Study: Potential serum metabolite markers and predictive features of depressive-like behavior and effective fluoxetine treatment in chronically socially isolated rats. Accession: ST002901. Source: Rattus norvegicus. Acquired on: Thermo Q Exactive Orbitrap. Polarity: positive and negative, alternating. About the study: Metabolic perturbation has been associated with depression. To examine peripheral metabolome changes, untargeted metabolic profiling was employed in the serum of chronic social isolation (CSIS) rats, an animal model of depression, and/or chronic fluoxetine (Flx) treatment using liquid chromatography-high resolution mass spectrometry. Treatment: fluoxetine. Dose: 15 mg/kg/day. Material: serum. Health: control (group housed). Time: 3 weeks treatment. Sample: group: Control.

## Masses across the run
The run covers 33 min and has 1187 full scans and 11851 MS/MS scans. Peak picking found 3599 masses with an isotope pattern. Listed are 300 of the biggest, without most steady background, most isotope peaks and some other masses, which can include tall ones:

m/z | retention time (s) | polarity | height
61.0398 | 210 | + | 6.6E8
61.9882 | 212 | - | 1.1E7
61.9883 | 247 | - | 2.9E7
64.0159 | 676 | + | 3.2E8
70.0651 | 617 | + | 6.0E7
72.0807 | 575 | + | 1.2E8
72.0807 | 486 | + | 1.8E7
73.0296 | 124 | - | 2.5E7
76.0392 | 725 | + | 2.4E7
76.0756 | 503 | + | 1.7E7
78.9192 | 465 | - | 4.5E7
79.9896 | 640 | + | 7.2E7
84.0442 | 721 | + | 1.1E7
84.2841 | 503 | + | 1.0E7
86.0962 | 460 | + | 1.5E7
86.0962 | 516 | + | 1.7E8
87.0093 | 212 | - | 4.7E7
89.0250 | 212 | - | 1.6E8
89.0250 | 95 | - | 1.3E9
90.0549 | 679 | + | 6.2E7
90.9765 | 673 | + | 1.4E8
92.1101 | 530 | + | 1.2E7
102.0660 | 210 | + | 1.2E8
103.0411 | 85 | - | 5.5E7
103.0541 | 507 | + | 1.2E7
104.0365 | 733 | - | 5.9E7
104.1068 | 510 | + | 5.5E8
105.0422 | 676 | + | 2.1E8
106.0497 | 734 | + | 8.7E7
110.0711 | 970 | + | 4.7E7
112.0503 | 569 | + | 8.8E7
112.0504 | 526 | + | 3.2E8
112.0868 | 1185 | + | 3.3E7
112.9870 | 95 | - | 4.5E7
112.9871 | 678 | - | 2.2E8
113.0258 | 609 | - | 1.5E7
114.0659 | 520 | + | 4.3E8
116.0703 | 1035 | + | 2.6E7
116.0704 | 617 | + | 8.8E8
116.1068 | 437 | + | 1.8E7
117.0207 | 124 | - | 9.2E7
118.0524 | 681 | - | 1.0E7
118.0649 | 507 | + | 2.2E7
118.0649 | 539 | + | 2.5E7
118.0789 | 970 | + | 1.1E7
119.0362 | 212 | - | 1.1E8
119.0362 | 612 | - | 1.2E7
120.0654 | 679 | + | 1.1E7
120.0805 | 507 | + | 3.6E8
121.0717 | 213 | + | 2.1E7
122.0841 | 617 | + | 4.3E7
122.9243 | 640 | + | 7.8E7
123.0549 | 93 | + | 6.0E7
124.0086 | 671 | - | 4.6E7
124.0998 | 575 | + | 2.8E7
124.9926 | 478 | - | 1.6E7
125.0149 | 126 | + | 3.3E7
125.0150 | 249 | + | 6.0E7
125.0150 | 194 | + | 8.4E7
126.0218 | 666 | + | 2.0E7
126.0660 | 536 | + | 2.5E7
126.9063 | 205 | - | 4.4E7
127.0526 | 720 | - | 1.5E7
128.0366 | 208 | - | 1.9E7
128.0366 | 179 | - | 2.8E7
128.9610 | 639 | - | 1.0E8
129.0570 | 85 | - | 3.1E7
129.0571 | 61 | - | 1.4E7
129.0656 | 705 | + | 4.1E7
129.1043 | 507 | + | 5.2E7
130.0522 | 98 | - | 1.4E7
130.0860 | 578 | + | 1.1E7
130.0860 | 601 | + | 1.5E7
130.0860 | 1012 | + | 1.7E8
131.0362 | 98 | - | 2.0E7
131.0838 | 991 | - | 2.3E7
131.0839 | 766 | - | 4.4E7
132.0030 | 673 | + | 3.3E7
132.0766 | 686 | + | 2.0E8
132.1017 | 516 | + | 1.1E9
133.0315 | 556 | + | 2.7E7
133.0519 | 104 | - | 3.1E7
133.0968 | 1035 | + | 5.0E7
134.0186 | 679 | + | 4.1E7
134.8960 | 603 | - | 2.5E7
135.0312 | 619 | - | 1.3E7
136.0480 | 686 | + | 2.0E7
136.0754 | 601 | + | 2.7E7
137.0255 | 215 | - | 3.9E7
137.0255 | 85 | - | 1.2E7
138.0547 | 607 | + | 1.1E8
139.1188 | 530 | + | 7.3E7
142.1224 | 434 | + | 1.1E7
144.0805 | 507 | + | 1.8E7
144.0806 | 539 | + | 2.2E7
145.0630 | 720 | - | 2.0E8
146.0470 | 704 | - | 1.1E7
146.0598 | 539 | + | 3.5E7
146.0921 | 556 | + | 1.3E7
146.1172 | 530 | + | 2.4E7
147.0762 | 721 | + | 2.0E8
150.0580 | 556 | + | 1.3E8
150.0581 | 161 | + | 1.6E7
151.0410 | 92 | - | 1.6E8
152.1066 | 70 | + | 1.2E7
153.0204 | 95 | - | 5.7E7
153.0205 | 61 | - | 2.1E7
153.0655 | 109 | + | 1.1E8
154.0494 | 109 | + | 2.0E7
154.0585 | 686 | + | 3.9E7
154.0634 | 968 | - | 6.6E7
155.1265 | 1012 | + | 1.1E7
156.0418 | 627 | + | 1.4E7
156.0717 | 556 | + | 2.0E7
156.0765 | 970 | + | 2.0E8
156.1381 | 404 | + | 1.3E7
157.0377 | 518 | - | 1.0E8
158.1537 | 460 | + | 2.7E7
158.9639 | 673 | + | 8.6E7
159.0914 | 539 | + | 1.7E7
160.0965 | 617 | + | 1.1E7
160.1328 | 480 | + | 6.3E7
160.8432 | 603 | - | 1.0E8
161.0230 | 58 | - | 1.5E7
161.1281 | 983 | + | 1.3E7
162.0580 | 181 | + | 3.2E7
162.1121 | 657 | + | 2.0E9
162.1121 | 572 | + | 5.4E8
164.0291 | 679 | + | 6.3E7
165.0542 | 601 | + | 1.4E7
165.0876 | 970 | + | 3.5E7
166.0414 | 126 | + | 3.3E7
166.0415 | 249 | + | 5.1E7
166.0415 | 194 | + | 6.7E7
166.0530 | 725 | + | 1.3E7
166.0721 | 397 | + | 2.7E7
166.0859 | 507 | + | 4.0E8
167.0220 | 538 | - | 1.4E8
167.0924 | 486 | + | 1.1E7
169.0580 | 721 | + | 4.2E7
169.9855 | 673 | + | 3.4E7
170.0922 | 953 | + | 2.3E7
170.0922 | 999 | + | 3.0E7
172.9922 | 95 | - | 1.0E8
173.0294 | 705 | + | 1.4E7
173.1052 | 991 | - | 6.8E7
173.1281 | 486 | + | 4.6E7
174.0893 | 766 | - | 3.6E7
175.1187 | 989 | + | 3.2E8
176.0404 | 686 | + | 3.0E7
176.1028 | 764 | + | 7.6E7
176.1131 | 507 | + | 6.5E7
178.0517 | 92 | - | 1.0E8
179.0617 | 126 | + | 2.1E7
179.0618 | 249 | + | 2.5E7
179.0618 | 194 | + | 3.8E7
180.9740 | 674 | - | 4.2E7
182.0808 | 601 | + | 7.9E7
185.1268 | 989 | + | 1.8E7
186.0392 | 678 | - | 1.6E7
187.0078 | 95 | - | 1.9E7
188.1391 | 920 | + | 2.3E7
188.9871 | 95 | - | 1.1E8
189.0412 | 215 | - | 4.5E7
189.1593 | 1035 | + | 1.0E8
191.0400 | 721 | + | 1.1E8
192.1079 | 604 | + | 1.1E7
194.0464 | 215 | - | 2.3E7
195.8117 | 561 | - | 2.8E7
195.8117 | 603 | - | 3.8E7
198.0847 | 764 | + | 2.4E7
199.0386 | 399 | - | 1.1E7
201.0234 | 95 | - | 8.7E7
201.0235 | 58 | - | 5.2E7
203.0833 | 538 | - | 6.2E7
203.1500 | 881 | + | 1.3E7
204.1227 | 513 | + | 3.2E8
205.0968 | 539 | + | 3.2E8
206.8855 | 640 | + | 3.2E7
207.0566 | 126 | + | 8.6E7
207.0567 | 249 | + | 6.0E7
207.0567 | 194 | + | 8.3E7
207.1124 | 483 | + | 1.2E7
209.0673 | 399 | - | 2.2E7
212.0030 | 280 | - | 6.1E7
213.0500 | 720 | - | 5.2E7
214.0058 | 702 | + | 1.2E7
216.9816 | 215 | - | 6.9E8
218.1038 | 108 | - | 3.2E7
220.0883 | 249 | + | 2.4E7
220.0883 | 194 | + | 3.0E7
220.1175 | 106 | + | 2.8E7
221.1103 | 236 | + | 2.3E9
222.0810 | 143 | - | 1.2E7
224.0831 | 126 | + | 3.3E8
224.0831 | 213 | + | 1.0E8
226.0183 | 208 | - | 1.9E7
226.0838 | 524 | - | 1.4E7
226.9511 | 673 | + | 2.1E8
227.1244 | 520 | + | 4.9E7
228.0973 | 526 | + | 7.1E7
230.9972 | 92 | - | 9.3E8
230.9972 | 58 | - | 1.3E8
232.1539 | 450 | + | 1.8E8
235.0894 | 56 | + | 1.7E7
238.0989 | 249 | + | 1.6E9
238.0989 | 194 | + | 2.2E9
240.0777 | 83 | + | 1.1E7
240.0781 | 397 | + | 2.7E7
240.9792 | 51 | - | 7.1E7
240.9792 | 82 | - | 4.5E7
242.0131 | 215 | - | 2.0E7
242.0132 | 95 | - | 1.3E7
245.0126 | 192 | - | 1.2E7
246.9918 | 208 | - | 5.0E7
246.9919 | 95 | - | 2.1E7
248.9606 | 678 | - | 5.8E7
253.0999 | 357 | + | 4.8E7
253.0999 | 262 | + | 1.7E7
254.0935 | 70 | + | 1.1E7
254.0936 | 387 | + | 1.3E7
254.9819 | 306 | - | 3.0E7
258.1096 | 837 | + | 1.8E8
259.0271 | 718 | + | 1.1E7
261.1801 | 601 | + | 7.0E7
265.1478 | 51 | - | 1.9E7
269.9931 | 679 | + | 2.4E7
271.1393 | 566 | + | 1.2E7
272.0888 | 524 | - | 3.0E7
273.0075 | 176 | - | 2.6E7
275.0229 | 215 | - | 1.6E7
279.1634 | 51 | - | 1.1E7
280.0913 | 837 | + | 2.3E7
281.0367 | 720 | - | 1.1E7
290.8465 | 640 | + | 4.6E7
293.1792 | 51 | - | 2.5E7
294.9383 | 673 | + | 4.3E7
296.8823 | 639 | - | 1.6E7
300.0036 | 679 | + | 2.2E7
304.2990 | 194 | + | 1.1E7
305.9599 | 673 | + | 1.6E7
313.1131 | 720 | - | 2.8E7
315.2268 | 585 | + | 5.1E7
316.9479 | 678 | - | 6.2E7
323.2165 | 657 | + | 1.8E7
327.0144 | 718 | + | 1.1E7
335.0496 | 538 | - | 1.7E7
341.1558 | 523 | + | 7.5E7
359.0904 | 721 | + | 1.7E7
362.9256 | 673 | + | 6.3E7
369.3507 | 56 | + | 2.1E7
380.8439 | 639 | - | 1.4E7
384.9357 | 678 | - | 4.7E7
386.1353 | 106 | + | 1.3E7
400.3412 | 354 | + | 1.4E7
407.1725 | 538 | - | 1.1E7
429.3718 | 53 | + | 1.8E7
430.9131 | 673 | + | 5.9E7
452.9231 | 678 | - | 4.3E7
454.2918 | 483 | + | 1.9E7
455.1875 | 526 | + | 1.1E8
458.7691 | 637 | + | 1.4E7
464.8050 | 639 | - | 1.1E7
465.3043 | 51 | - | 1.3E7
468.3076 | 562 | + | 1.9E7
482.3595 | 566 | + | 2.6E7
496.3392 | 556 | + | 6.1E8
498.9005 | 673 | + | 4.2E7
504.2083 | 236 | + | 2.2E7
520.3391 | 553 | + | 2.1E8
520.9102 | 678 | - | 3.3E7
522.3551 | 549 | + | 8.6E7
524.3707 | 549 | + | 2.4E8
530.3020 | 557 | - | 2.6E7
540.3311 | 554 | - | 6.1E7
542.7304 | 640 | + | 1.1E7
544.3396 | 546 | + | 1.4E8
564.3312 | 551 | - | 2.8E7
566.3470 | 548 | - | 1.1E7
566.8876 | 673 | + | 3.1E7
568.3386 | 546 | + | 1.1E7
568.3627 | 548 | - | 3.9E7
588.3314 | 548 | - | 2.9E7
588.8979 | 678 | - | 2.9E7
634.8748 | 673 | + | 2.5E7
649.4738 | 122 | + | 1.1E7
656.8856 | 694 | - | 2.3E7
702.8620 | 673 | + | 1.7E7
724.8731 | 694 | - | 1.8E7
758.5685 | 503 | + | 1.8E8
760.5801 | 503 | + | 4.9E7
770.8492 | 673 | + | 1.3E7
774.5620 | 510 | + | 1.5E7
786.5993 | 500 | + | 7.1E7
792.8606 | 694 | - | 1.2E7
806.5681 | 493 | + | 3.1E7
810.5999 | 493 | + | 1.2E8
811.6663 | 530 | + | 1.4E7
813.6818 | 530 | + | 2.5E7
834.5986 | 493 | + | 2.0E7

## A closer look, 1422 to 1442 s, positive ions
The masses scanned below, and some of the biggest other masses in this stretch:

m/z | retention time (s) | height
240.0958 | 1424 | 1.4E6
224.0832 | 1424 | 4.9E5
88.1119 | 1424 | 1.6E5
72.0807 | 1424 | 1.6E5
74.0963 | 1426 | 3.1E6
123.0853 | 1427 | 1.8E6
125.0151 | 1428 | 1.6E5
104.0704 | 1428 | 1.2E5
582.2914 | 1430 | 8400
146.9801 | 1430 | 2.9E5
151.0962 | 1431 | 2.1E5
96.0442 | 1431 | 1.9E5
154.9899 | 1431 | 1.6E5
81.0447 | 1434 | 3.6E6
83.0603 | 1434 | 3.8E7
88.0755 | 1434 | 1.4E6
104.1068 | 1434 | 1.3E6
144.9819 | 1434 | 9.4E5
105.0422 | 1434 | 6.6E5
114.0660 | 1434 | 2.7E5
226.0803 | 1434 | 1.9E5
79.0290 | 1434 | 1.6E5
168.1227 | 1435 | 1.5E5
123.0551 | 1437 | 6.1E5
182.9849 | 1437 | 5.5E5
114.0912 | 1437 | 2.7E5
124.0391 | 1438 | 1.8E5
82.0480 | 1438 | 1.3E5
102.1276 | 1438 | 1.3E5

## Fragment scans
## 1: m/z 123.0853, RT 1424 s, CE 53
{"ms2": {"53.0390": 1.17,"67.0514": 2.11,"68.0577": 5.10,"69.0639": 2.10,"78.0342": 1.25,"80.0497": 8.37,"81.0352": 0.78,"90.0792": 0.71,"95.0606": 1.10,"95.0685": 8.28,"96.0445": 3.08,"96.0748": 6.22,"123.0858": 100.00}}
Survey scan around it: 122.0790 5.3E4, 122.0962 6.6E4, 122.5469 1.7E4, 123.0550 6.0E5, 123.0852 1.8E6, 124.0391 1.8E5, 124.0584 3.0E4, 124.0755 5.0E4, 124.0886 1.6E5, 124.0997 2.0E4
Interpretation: Mass differences fit HCN to 96.0748.

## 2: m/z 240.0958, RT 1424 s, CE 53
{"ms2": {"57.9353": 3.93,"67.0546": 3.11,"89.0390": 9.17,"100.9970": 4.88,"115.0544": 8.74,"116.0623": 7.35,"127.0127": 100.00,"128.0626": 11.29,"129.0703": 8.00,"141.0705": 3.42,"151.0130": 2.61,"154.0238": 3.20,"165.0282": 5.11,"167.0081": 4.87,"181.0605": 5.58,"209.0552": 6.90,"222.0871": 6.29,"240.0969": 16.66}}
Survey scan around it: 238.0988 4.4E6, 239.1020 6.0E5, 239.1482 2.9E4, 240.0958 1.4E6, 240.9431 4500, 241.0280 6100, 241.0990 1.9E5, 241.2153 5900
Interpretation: Ion formula C13H17ClNO+; adduct and structure open. What was isolated is the M+2 isotope of that ion.

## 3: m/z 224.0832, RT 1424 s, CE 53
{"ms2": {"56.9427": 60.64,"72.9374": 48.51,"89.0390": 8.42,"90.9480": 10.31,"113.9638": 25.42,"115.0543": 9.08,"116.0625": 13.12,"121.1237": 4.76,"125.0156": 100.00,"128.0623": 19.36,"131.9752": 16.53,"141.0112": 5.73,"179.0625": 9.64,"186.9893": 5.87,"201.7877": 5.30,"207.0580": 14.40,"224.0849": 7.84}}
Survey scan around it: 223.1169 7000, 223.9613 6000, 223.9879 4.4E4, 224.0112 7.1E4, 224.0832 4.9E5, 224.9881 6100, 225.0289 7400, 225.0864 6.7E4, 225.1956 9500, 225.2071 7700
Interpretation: Ion formula C12H15ClNO+; adduct and structure open. Much of the strong signal is not assigned to this ion.

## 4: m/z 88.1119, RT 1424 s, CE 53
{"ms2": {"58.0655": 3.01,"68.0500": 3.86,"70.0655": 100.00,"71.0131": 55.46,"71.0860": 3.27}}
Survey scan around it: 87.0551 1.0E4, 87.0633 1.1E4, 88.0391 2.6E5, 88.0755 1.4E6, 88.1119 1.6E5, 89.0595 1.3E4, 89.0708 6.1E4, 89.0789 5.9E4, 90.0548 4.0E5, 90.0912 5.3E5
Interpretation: Ion formula C5H14N+; adduct and structure open. The spectrum may be mixed.

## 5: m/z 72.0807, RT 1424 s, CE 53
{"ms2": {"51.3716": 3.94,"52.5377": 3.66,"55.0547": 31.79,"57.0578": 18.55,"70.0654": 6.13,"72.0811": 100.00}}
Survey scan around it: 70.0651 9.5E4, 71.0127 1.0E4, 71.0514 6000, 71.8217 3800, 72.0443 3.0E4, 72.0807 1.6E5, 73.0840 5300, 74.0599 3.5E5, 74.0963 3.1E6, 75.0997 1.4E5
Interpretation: C4H10N+; most likely C4H9N as [M+H]+. No structure assigned. Confidence 0.88.
Structure candidates for C4H9N [M+H]+, most likely first:
Pyrrolidine, C1CCNC1 (0.13)
N-methylprop-2-en-1-amine, C=CCNC (0.04)
other (0.83)
Peaks:
55.0547 C4H7+ (loss of NH3)
72.0811 precursor

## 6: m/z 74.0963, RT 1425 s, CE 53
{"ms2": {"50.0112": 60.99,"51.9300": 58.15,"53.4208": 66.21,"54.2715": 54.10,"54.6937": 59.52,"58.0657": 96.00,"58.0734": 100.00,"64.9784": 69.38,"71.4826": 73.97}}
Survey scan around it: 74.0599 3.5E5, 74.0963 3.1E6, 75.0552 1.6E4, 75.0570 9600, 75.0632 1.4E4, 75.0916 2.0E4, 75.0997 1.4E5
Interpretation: Ion formula C4H12N+; adduct and structure open. Much of the strong signal is not assigned to this ion.

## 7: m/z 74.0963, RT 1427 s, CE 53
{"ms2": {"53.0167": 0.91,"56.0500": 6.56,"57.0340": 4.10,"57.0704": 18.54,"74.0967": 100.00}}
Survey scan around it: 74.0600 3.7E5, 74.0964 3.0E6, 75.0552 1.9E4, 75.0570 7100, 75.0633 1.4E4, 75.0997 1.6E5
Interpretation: Ion formula C4H12N+; adduct and structure open. Confidence 1.00. Likely class: Organonitrogen compounds.
Peaks:
57.0704 C4H9+ (loss of NH3)
74.0967 precursor

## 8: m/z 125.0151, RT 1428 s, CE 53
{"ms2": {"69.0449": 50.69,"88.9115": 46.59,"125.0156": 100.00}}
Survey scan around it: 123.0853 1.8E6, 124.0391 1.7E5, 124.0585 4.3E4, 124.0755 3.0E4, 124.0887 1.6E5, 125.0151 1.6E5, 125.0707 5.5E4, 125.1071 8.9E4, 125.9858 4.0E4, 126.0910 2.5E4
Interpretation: Ion formula probably C7H6Cl+. This scan alone may not settle the call. The spectrum may be mixed.

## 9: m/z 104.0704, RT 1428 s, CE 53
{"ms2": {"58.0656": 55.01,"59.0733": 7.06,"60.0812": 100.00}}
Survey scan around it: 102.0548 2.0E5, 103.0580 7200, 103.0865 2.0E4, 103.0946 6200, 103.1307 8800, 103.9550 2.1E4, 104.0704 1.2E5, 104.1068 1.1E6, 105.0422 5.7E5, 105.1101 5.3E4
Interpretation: C4H10NO2+; most likely C4H9NO2 as [M+H]+. No structure assigned. Confidence 0.74. The spectrum may be mixed.
Peaks:
58.0656 C3H8N+ (loss of CH2O2)
60.0812 C3H10N+ (loss of CO2)

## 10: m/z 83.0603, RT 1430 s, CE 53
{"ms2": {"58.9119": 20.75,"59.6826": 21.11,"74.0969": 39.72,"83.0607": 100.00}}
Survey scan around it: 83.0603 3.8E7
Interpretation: Ion formula C4H7N2+; adduct and structure open. This scan alone may not settle the call.

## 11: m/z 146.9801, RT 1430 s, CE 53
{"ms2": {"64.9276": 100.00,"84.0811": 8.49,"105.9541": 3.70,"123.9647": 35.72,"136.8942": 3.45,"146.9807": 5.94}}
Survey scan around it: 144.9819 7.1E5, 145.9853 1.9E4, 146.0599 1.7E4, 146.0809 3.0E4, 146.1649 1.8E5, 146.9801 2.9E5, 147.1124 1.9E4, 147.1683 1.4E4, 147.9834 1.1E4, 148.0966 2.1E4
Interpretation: Likely inorganic or metal-containing ion. Confidence 0.80.

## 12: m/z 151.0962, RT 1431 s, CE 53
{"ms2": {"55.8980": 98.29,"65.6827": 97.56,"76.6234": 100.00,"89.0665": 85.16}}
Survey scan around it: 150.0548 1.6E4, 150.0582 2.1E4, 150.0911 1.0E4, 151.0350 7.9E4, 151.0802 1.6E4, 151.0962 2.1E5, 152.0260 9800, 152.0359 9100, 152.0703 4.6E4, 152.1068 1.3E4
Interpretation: Ion formula probably C6H15O4+. This scan alone may not settle the call. Much of the strong signal is not assigned to this ion.

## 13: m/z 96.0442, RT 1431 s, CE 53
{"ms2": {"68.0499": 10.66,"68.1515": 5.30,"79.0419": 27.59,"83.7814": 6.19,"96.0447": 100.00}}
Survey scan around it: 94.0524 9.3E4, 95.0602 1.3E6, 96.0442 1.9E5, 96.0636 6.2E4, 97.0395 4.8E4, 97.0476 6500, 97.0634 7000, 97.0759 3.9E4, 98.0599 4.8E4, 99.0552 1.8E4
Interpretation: C5H6NO+; most likely C5H5NO as [M+H]+. No structure assigned. Confidence 0.72.
Peaks:
68.0499 C4H6N+ (loss of CO)
79.0419 C5H5N+•
96.0447 precursor

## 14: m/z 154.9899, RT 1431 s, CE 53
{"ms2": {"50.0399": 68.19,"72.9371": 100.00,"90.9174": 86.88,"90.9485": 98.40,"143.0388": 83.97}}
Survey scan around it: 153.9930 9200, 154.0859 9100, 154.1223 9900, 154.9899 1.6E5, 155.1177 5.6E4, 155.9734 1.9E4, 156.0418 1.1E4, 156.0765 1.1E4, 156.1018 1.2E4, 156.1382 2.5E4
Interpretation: Likely inorganic or metal-containing ion. Confidence 0.65.

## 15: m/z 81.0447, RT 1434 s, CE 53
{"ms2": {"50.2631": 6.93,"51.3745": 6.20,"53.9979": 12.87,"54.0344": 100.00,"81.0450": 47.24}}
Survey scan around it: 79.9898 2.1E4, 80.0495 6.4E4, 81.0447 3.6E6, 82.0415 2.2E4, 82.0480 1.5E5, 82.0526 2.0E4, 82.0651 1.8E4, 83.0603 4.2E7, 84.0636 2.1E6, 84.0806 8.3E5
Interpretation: C4H5N2+; most likely C4H4N2 as [M+H]+. No structure assigned. Confidence 0.88.
Structure candidates for C4H4N2 [M+H]+, most likely first:
Pyrimidine, c1cncnc1 (0.29)
Pyridazine, c1ccnnc1 (0.07)
Pyrazine, c1cnccn1 (0.07)
other (0.57)
Peaks:
54.0344 C3H4N+ (loss of HCN)
81.0450 precursor

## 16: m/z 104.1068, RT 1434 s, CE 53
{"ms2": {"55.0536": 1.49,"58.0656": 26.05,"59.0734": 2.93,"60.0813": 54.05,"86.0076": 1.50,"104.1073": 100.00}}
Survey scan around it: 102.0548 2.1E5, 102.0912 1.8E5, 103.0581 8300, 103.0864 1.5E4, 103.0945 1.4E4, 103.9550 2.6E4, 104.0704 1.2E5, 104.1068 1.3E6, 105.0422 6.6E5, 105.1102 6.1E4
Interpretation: Tentatively Choline, C[N+](C)(C)CCO (C5H14NO, [M]+). Confidence 0.67. Likely class: Organonitrogen compounds.
Structure candidates for C5H14NO [M]+, most likely first:
Choline, C[N+](C)(C)CCO (0.67)
other (0.33)
Peaks:
58.0656 C3H8N+ (loss of C2H6O)
60.0813 C3H10N+ (loss of C2H4O)
104.1073 precursor

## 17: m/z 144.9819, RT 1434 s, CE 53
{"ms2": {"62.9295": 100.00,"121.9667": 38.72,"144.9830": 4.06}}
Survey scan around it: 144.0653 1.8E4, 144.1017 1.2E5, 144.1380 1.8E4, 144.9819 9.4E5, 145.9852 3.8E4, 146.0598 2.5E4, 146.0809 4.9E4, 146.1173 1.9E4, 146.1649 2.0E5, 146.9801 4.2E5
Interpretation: Likely inorganic or metal-containing ion. This scan alone may not settle the call. Confidence 0.78.

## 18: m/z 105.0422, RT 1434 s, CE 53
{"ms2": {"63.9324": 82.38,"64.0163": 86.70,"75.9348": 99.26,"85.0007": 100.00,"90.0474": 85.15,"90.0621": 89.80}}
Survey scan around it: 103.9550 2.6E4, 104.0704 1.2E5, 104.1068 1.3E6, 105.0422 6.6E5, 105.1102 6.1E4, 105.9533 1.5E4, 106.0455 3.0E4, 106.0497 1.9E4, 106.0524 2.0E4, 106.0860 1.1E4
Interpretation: Ion formula C4H6N2Na+; adduct and structure open. This ion alone may not settle the call. Much of the strong signal is not assigned to this ion.

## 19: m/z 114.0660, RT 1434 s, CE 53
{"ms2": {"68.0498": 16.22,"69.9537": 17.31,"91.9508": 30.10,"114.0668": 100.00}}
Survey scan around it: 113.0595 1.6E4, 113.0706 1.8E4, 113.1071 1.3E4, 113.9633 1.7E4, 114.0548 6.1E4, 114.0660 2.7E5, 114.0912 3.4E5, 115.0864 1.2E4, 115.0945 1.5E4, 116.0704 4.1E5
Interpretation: Ion formula probably C4H8N3O+. The spectrum may be mixed.

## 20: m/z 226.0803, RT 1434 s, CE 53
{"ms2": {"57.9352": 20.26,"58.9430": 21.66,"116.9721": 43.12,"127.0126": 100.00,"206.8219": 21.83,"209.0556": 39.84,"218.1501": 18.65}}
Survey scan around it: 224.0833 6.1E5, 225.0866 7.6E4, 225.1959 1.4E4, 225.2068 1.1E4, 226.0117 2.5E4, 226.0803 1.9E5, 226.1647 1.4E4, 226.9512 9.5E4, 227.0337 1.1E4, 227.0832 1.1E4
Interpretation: Ion formula C12H15ClNO+; adduct and structure open. What was isolated is the M+2 isotope of that ion.

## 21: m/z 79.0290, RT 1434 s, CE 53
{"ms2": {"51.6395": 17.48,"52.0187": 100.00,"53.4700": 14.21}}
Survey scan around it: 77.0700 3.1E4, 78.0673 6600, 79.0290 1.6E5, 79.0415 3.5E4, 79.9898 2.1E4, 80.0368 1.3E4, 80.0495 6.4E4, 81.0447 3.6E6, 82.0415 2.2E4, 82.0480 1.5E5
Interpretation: C4H3N2+; most likely C4H2N2 as [M+H]+. No structure assigned. This scan alone may not settle the call. Confidence 0.80.
Peaks:
52.0187 C3H2N+ (loss of HCN)

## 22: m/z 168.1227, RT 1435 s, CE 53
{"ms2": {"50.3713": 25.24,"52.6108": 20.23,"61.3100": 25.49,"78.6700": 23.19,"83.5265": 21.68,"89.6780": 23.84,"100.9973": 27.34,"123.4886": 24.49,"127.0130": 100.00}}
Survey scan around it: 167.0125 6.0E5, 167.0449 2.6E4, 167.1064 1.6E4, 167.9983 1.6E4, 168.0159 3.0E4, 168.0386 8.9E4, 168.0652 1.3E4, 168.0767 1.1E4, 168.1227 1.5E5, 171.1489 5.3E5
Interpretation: Ion formula probably C6H18NO4+. This ion alone may not settle the call. Much of the strong signal is not assigned to this ion. The spectrum may be mixed.

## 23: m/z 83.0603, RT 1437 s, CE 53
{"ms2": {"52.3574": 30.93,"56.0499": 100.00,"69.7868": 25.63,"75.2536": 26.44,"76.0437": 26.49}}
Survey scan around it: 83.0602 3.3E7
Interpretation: Ion formula C4H7N2+; adduct and structure open. This scan alone may not settle the call. Much of the strong signal is not assigned to this ion.

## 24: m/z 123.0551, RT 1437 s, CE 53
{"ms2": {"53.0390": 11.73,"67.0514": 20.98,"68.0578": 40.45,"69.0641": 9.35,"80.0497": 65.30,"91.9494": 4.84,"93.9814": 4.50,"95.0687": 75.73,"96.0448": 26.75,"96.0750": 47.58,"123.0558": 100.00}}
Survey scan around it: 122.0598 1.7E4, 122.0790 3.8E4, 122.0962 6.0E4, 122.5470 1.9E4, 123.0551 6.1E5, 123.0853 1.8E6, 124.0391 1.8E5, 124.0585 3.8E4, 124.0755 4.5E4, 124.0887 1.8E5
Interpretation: Ion formula C6H7N2O+; adduct and structure open. The spectrum may be mixed.

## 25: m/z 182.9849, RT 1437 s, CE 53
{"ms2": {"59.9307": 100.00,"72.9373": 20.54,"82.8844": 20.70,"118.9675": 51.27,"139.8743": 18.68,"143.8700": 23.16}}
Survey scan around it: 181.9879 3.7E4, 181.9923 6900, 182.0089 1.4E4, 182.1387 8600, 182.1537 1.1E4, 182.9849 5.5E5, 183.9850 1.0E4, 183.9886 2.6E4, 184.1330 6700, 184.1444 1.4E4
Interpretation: Likely inorganic or metal-containing ion. Confidence 0.80.

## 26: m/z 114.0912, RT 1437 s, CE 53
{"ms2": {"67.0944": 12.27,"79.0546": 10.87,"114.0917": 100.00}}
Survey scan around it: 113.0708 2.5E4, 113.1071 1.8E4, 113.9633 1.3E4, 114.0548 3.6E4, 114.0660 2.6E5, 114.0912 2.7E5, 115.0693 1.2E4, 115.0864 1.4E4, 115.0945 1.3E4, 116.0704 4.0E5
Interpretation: Ion formula C6H12NO+; adduct and structure open. This scan alone may not settle the call. The spectrum may be mixed.

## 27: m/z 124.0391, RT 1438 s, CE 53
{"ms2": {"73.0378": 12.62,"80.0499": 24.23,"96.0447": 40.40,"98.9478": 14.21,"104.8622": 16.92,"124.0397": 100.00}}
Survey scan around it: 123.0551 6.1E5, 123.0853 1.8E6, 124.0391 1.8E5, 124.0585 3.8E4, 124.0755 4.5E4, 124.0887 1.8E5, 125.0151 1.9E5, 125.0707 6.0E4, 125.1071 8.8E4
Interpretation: C6H6NO2+; most likely C6H5NO2 as [M+H]+. No structure assigned. Confidence 0.77. Likely class: Pyridines and derivatives. The spectrum may be mixed.
Structure candidates for C6H5NO2 [M+H]+, most likely first:
nicotinic acid, O=C(O)c1cccnc1 (0.48)
Isonicotinic acid, O=C(O)c1ccncc1 (0.13)
other (0.39)
Peaks:
80.0499 C5H6N+ (loss of CO2)
96.0447 C5H6NO+ (loss of CO)
124.0397 precursor

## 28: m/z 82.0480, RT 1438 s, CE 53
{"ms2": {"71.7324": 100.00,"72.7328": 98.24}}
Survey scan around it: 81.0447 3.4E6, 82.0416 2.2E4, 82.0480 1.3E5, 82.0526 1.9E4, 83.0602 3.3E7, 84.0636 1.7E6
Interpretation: Ion formula C4H5N2+; adduct and structure open. What was isolated is the M+1 isotope of that ion.

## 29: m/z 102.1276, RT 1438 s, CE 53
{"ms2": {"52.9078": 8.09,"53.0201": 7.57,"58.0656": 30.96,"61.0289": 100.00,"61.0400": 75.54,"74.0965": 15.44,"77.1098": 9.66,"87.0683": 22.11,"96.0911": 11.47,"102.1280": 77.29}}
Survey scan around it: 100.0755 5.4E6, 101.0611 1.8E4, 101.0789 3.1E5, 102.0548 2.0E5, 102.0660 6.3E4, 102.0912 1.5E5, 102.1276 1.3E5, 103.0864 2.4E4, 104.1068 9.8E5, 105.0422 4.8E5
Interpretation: Ion formula C6H16N+; adduct and structure open. This scan alone may not settle the call. Much of the strong signal is not assigned to this ion. The spectrum may be mixed.

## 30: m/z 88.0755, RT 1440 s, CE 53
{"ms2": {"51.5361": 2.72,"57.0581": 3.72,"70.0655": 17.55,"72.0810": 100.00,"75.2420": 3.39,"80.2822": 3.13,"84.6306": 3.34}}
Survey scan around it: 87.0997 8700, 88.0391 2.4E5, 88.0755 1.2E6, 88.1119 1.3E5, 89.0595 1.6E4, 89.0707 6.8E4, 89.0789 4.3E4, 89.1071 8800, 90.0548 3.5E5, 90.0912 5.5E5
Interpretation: C4H10NO+; most likely C4H9NO as [M+H]+. No structure assigned.

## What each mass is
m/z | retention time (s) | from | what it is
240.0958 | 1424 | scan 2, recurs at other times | perhaps an isotope peak of C13H17ClNO+ (perhaps background, or a peak's tail)
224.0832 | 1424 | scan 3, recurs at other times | probably C12H15ClNO+ (the spectrum may be mixed) (perhaps background, or a peak's tail)
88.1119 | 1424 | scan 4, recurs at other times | probably C5H14N+ (the spectrum may be mixed) (perhaps background, or a peak's tail)
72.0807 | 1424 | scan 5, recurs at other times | probably C4H9N [M+H]+ (perhaps background, or a peak's tail)
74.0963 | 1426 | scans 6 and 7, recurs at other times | probably C4H12N+ (the spectrum may be mixed) (perhaps background, or a peak's tail)
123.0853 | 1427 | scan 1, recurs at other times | not assigned (perhaps background, or a peak's tail)
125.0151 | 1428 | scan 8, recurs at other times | tentatively C7H6Cl+ (the spectrum may be mixed) (perhaps background, or a peak's tail)
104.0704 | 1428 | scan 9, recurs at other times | probably C4H9NO2 [M+H]+ (the spectrum may be mixed) (perhaps background, or a peak's tail)
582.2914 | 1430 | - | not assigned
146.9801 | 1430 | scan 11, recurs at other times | probably an inorganic or metal-containing ion (perhaps background, or a peak's tail)
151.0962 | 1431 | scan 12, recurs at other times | tentatively C6H15O4+ (the spectrum may be mixed) (perhaps background, or a peak's tail)
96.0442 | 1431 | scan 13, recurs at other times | probably C5H5NO [M+H]+ (perhaps background, or a peak's tail)
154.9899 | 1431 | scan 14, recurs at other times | probably an inorganic or metal-containing ion (perhaps background, or a peak's tail)
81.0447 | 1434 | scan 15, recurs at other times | probably C4H4N2 [M+H]+ (perhaps background, or a peak's tail)
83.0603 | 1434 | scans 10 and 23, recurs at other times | probably C4H7N2+ (perhaps background, or a peak's tail)
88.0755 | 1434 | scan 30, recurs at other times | probably C4H9NO [M+H]+ (perhaps background, or a peak's tail)
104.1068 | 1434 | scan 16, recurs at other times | tentatively Choline, C5H14NO [M]+ (perhaps background, or a peak's tail)
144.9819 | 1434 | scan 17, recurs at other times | probably an inorganic or metal-containing ion (perhaps background, or a peak's tail)
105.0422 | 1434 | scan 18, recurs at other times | probably C4H6N2Na+ (the spectrum may be mixed) (perhaps background, or a peak's tail)
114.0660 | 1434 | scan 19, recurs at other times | tentatively C4H8N3O+ (the spectrum may be mixed) (perhaps background, or a peak's tail)
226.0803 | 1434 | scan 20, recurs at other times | perhaps an isotope peak of C12H15ClNO+ (perhaps background, or a peak's tail)
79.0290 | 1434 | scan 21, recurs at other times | probably C4H2N2 [M+H]+ (perhaps background, or a peak's tail)
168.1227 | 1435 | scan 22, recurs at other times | tentatively C6H18NO4+ (the spectrum may be mixed) (perhaps background, or a peak's tail)
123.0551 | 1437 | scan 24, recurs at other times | probably C6H7N2O+ (the spectrum may be mixed) (perhaps background, or a peak's tail)
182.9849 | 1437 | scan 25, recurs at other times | probably an inorganic or metal-containing ion (perhaps background, or a peak's tail)
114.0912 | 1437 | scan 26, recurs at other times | probably C6H12NO+ (the spectrum may be mixed) (perhaps background, or a peak's tail)
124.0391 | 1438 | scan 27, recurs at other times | probably C6H5NO2 [M+H]+ (the spectrum may be mixed) (perhaps background, or a peak's tail)
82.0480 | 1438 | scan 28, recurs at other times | perhaps an isotope peak of C4H5N2+ (perhaps background, or a peak's tail)
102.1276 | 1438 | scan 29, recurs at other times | probably C6H16N+ (the spectrum may be mixed) (perhaps background, or a peak's tail)